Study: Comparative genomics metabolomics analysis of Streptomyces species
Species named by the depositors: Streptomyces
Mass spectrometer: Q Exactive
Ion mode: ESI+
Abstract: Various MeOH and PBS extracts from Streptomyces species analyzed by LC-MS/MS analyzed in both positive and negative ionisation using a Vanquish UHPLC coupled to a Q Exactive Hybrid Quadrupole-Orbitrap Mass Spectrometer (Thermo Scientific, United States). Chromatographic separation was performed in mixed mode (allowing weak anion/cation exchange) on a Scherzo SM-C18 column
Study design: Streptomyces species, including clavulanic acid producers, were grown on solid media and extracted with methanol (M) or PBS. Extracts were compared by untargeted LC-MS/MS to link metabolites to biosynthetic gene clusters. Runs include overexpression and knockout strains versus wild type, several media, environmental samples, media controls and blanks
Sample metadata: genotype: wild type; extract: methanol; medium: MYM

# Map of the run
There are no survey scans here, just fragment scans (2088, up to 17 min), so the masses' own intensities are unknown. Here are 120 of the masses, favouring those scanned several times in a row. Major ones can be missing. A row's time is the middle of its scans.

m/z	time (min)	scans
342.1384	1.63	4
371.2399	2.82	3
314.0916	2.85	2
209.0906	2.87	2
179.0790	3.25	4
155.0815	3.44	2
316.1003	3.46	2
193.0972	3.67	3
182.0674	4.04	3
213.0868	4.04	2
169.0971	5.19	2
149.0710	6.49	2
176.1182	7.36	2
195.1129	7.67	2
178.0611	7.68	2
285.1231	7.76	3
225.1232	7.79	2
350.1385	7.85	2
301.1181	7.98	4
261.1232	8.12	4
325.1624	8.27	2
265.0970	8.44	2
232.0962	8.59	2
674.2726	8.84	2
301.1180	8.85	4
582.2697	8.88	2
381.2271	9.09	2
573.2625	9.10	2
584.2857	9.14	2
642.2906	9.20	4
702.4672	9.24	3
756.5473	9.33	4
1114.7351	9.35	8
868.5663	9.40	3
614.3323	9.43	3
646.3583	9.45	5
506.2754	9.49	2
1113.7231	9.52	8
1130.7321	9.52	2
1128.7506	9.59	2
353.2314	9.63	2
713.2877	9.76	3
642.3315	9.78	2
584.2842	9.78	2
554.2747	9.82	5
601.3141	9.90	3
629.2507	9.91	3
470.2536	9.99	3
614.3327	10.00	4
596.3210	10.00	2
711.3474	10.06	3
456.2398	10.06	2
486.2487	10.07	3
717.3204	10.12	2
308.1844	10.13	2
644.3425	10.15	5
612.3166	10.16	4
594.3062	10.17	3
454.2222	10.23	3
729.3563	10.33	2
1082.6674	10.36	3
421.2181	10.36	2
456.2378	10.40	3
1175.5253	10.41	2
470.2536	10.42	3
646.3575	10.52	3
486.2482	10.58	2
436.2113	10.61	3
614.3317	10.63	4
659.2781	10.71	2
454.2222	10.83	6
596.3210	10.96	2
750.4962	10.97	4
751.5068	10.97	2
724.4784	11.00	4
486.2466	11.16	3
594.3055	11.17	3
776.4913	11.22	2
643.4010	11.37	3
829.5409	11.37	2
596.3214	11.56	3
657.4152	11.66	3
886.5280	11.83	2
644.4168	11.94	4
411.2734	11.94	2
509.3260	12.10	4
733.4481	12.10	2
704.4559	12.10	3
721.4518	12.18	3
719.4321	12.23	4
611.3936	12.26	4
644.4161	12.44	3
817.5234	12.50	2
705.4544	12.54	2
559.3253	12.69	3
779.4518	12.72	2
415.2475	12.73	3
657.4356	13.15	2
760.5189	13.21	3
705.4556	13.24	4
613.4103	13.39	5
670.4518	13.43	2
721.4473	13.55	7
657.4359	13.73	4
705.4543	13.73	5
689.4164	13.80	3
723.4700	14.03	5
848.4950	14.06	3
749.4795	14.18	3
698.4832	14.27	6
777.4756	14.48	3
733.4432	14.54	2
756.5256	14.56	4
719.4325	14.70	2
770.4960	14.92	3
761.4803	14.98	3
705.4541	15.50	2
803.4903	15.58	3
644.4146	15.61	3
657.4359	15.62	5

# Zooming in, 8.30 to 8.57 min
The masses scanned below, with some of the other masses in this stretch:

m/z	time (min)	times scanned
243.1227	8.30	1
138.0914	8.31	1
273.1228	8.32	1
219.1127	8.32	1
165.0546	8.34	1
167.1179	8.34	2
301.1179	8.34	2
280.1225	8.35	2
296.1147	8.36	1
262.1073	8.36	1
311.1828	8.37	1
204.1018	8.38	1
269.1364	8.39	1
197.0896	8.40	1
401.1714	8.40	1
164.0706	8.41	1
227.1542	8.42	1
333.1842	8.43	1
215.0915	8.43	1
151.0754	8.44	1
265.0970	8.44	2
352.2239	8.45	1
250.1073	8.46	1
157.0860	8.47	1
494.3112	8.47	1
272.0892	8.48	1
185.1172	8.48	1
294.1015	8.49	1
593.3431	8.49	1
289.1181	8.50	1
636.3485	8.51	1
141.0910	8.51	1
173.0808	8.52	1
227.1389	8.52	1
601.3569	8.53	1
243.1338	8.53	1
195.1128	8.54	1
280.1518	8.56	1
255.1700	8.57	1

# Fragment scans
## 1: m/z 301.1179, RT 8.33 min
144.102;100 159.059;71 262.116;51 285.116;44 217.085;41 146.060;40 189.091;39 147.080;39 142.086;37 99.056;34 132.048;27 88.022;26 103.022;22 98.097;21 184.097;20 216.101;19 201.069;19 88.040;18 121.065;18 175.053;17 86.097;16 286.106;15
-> Composition C16H17N2O4+; not identified further. A better scan would help confirm this.

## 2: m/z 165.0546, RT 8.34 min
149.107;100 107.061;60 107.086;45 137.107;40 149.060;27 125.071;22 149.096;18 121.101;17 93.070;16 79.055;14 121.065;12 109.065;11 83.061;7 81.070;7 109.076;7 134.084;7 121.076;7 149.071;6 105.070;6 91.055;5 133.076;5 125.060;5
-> Ion formula probably C9H9O3+. A better scan would help confirm this. Some main peaks are unassigned, so the spectrum may be mixed.

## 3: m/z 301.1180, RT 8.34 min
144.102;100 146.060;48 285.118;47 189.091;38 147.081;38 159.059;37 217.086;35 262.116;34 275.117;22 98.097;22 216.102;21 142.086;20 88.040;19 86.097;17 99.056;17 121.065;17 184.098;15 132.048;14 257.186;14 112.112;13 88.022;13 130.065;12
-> Composition C16H17N2O4+; not identified further. A better scan would help confirm this.

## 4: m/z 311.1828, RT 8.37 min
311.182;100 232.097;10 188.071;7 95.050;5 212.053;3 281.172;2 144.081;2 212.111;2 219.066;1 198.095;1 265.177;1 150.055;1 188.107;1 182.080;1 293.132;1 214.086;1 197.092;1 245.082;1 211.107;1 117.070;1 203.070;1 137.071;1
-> Mass differences fit CH2O to 281.172, CH2O2 to 265.177. Fragments with one fitting formula: 144.081 C10H10N+, 137.071 C7H9N2O+, 117.070 C9H9+, 95.050 C6H7O+.

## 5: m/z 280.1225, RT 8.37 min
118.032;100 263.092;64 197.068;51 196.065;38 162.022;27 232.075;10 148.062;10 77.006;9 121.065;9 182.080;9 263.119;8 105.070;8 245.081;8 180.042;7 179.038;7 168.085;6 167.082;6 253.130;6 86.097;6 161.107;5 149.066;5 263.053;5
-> Fragments with one fitting formula: 161.107 C10H13N2+, 148.062 C6H6N5+, 121.065 C8H9O+, 105.070 C8H9+, 86.097 C5H12N+.

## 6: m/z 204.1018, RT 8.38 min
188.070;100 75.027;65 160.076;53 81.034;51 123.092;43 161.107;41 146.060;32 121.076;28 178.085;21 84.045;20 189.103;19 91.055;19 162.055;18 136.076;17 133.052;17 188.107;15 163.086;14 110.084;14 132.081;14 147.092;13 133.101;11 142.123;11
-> Ion formula probably C12H14NO2+. Estimated probability 0.79.
Peaks:
m/z 188.070 C11H10NO2+ loss of CH4
m/z 162.055 C9H8NO2+ loss of C3H6
m/z 160.076 C10H10NO+ loss of C2H4O
m/z 146.060 C9H8NO+ loss of C3H6O
m/z 136.076 C8H10NO+ loss of C4H4O
m/z 133.101 C10H13+ loss of C2HNO2
m/z 133.052 C8H7NO+•
m/z 132.081 C9H10N+ loss of C3H4O2
m/z 91.055 C7H7+
m/z 84.045 C4H6NO+
m/z 81.034 C5H5O+

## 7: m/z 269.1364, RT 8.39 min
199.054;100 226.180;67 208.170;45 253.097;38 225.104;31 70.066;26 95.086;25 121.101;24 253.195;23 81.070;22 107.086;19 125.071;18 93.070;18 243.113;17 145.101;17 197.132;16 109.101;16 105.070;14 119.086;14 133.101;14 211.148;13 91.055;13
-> Fragments with one fitting formula: 145.101 C11H13+, 133.101 C10H13+, 125.071 C6H9N2O+, 119.086 C9H11+, 109.101 C8H13+, 107.086 C8H11+, 105.070 C8H9+, 95.086 C7H11+, 93.070 C7H9+, 91.055 C7H7+, 81.070 C6H9+, 70.066 C4H8N+.

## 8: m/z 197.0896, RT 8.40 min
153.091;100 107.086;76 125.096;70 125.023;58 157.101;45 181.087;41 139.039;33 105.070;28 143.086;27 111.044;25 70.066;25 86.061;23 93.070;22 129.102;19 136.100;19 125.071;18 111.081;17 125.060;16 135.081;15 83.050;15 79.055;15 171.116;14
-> Fragments with one fitting formula: 129.102 C6H13N2O+, 125.071 C6H9N2O+, 86.061 C4H8NO+, 83.050 C5H7O+, 70.066 C4H8N+.

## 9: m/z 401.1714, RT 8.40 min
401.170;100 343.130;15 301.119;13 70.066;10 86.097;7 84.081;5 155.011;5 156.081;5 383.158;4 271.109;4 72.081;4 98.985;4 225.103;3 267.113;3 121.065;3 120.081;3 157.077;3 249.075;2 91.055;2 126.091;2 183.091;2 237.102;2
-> Ion formula probably C16H30N2NaO6S+. This ion alone may not settle the call. Estimated probability 0.86.
Peaks:
m/z 401.170 C16H30N2NaO6S+ precursor
m/z 343.130 C13H24N2NaO5S+ loss of C3H6O
m/z 301.119 C11H22N2NaO4S+
m/z 271.109 C10H20N2NaO3S+
m/z 225.103 C9H18N2NaOS+
m/z 183.091 C12H11N2+
m/z 156.081 C11H10N+
m/z 126.091 C7H12NO+
m/z 121.065 C8H9O+
m/z 120.081 C8H10N+
m/z 91.055 C7H7+
m/z 86.097 C5H12N+
m/z 84.081 C5H10N+
m/z 72.081 C4H10N+
m/z 70.066 C4H8N+

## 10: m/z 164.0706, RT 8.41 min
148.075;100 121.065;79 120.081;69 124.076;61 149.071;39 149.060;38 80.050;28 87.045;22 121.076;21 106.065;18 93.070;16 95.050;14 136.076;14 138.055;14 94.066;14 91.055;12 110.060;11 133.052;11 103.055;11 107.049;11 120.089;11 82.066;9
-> Ion formula probably C9H10NO2+. Estimated probability 0.88.
Peaks:
m/z 138.055 C7H8NO2+ loss of C2H2
m/z 136.076 C8H10NO+ loss of CO
m/z 133.052 C8H7NO+•
m/z 121.065 C8H9O+ loss of HNCO
m/z 120.081 C8H10N+ loss of CO2
m/z 110.060 C6H8NO+ loss of C3H2O
m/z 107.049 C7H7O+ loss of C2H3NO
m/z 106.065 C7H8N+ loss of C2H2O2
m/z 103.055 C8H7+ loss of CH3NO2
m/z 95.050 C6H7O+ loss of C3H3NO
m/z 94.066 C6H8N+ loss of C3H2O2
m/z 93.070 C7H9+ loss of C2HNO2
m/z 91.055 C7H7+ loss of C2H3NO2
m/z 87.045 C4H7O2+ loss of C5H3N
m/z 82.066 C5H8N+ loss of C4H2O2
m/z 80.050 C5H6N+ loss of C4H4O2

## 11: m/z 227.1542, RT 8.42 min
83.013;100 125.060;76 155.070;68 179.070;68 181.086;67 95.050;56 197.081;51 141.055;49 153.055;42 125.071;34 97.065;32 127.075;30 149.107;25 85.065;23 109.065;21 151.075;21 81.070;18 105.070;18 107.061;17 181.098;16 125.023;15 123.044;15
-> Ion formula probably C15H19N2+. This spectrum alone may not be enough to confirm it. Some main peaks are unassigned, so the spectrum may be mixed.

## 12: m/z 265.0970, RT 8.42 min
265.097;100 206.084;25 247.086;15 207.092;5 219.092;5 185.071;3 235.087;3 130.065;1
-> Likely Perlolyrine, OCc1ccc(-c2nccc3c2[nH]c2ccccc23)o1 (C16H12N2O2, [M+H]+). Estimated probability 0.74.
Possible structures for C16H12N2O2 [M+H]+ (probability):
Perlolyrine, OCc1ccc(-c2nccc3c2[nH]c2ccccc23)o1, p=0.74
not listed, p=0.26
Peaks:
m/z 265.097 C16H13N2O2+ precursor
m/z 247.086 C16H11N2O+ loss of H2O
m/z 235.087 C15H11N2O+ loss of CH2O
m/z 219.092 C15H11N2+ loss of CH2O2
m/z 207.092 C14H11N2+ loss of C2H2O2
m/z 206.084 C14H10N2+•
m/z 185.071 C11H9N2O+ loss of C5H4O
m/z 130.065 C9H8N+

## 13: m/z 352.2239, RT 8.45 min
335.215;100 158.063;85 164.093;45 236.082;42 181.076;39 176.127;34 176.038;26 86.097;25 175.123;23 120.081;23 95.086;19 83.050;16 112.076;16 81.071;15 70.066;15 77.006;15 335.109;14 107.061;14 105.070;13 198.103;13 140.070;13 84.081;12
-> Fragments with one fitting formula: 164.093 C7H10N5+, 140.070 C7H10NO2+, 120.081 C8H10N+, 112.076 C6H10NO+, 107.061 C6H7N2+, 105.070 C8H9+, 95.086 C7H11+, 86.097 C5H12N+, 84.081 C5H10N+, 83.050 C5H7O+, 81.071 C6H9+.

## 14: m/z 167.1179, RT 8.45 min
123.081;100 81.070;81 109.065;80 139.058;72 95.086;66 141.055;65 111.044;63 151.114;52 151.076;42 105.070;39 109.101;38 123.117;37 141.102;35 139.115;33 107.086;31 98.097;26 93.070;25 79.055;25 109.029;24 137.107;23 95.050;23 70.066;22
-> Ion formula probably C9H15N2O+. A better scan would help confirm this. Estimated probability 0.80.
Peaks:
m/z 141.102 C7H13N2O+ loss of C2H2
m/z 137.107 C8H13N2+ loss of CH2O
m/z 123.081 C8H11O+ loss of CH4N2
m/z 109.101 C8H13+ loss of CH2N2O
m/z 109.065 C7H9O+ loss of C2H6N2
m/z 107.086 C8H11+ loss of CH4N2O
m/z 105.070 C8H9+ loss of CH6N2O
m/z 98.097 C6H12N+ loss of C3H3NO
m/z 95.086 C7H11+ loss of C2H4N2O
m/z 95.050 C6H7O+ loss of C3H8N2
m/z 93.070 C7H9+ loss of C2H6N2O
m/z 81.070 C6H9+ loss of C3H6N2O
m/z 79.055 C6H7+ loss of C3H8N2O
m/z 70.066 C4H8N+ loss of C5H7NO

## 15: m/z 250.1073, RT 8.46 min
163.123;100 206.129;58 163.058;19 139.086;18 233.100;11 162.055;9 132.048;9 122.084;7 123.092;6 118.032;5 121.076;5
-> Ion formula probably C13H16NO4+. This ion alone may not settle the call. Some main peaks are unassigned, so the spectrum may be mixed.

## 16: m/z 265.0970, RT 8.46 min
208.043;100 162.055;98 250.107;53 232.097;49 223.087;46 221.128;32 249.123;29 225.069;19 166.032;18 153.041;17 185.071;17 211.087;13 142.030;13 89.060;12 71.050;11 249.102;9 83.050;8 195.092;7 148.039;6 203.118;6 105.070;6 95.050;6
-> Composition C16H13N2O2+; not identified further. A better scan would help confirm this. Some main peaks are unassigned, so the spectrum may be mixed.

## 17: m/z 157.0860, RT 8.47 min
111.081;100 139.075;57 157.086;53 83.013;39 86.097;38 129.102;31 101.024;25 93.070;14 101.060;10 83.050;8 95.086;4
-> Mass differences fit H2O to 139.075, CH2O2 to 111.081, C4H8 to 101.024, CH2O2 + H2O to 93.070. Fragments with one fitting formula: 111.081 C7H11O+, 101.060 C5H9O2+, 101.024 C4H5O3+, 93.070 C7H9+, 83.050 C5H7O+, 83.013 C4H3O2+.

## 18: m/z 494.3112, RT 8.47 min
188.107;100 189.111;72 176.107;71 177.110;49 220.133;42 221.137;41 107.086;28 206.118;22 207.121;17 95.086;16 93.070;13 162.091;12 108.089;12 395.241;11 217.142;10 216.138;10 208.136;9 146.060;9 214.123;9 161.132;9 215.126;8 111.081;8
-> C27H44NO7+; most likely C27H43NO7 as [M+H]+. No structure assigned. A better scan would help confirm this. Estimated probability 0.88.
Peaks:
m/z 220.133 C13H18NO2+
m/z 216.138 C14H18NO+
m/z 214.123 C14H16NO+
m/z 206.118 C12H16NO2+
m/z 188.107 C12H14NO+
m/z 176.107 C11H14NO+
m/z 161.132 C12H17+
m/z 146.060 C9H8NO+
m/z 111.081 C7H11O+
m/z 107.086 C8H11+
m/z 95.086 C7H11+
m/z 93.070 C7H9+

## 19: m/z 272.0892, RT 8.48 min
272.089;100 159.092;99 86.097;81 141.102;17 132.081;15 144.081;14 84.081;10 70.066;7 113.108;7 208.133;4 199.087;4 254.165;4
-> Fragments with one fitting formula: 144.081 C10H10N+, 141.102 C7H13N2O+, 132.081 C9H10N+, 113.108 C6H13N2+, 86.097 C5H12N+, 84.081 C5H10N+.

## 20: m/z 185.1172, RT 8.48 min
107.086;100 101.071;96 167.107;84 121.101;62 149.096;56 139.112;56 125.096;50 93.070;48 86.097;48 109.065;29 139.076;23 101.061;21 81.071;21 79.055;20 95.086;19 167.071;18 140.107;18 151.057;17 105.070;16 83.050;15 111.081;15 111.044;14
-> Mass differences fit H2O to 167.107, 2 H2O to 149.096, CH2O2 to 139.112, CH2O2 + H2O to 121.101. Fragments with one fitting formula: 140.107 C8H14NO+, 139.112 C9H15O+, 125.096 C8H13O+, 121.101 C9H13+, 111.081 C7H11O+, 111.044 C6H7O2+, 109.065 C7H9O+, 107.086 C8H11+, 95.086 C7H11+, 93.070 C7H9+, 83.050 C5H7O+, 81.071 C6H9+, 79.055 C6H7+.

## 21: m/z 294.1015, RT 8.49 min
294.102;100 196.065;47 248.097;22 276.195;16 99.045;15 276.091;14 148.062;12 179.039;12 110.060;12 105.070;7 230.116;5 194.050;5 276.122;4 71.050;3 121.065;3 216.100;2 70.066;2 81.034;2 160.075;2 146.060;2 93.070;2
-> Mass differences fit H2O to 276.091, CH2O2 to 248.097. Fragments with one fitting formula: 148.062 C6H6N5+, 121.065 C8H9O+, 110.060 C6H8NO+, 105.070 C8H9+, 99.045 C5H7O2+, 71.050 C4H7O+.

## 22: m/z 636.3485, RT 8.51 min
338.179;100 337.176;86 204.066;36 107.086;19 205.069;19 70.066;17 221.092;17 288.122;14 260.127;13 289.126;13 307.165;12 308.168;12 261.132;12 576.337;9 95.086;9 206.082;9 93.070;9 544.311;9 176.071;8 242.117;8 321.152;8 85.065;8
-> Fragments with one fitting formula: 107.086 C8H11+, 95.086 C7H11+, 93.070 C7H9+, 85.065 C5H9O+. Tentative formulas, best first: C28H56NNaO11P+ 0.18.

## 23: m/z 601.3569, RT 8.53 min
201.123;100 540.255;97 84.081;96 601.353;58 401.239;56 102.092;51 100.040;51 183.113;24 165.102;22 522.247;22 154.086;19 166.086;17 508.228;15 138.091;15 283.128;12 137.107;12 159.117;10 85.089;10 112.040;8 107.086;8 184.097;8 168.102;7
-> Fragments with one fitting formula: 165.102 C9H13N2O+, 159.117 C12H15+, 154.086 C8H12NO2+, 138.091 C8H12NO+, 137.107 C8H13N2+, 112.040 C5H6NO2+, 107.086 C8H11+, 102.092 C5H12NO+, 100.040 C4H6NO2+, 84.081 C5H10N+.

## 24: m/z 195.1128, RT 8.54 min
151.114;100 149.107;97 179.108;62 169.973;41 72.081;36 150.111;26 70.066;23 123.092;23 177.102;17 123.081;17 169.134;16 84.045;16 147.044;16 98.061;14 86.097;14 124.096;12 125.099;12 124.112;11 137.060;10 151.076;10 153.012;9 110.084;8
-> Ion formula probably C10H15N2O2+. Some main peaks are unassigned, so the spectrum may be mixed.

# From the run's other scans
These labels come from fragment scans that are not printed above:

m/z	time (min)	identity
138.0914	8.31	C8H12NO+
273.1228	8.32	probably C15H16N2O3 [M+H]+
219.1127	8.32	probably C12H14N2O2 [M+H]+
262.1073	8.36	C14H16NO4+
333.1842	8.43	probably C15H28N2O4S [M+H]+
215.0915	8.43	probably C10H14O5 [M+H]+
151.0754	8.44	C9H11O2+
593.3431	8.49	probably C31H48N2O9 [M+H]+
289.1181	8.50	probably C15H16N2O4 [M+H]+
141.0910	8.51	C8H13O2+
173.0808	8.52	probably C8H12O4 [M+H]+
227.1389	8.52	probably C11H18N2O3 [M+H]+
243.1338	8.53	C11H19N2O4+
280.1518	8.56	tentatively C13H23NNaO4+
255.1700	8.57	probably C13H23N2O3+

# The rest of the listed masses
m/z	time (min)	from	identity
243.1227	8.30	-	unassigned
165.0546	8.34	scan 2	tentatively C9H9O3+ (the spectrum may be mixed)
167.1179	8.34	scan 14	tentatively C9H15N2O+
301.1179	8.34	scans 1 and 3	probably C16H17N2O4+
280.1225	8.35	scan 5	unassigned
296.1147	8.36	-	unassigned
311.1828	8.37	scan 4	unassigned
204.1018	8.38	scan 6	tentatively C12H14NO2+
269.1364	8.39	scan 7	unassigned
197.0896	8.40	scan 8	unassigned
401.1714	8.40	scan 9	tentatively C16H30N2NaO6S+
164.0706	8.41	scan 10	tentatively C9H10NO2+
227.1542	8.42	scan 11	tentatively C15H19N2+ (the spectrum may be mixed)
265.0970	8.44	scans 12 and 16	likely Perlolyrine, C16H12N2O2 [M+H]+
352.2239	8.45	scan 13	unassigned
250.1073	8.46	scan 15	tentatively C13H16NO4+ (the spectrum may be mixed)
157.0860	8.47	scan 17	unassigned
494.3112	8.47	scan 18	probably C27H43NO7 [M+H]+
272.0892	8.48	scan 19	unassigned
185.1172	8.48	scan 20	unassigned
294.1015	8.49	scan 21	unassigned
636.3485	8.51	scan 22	unassigned
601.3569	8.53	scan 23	unassigned
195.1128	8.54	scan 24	tentatively C10H15N2O2+ (the spectrum may be mixed)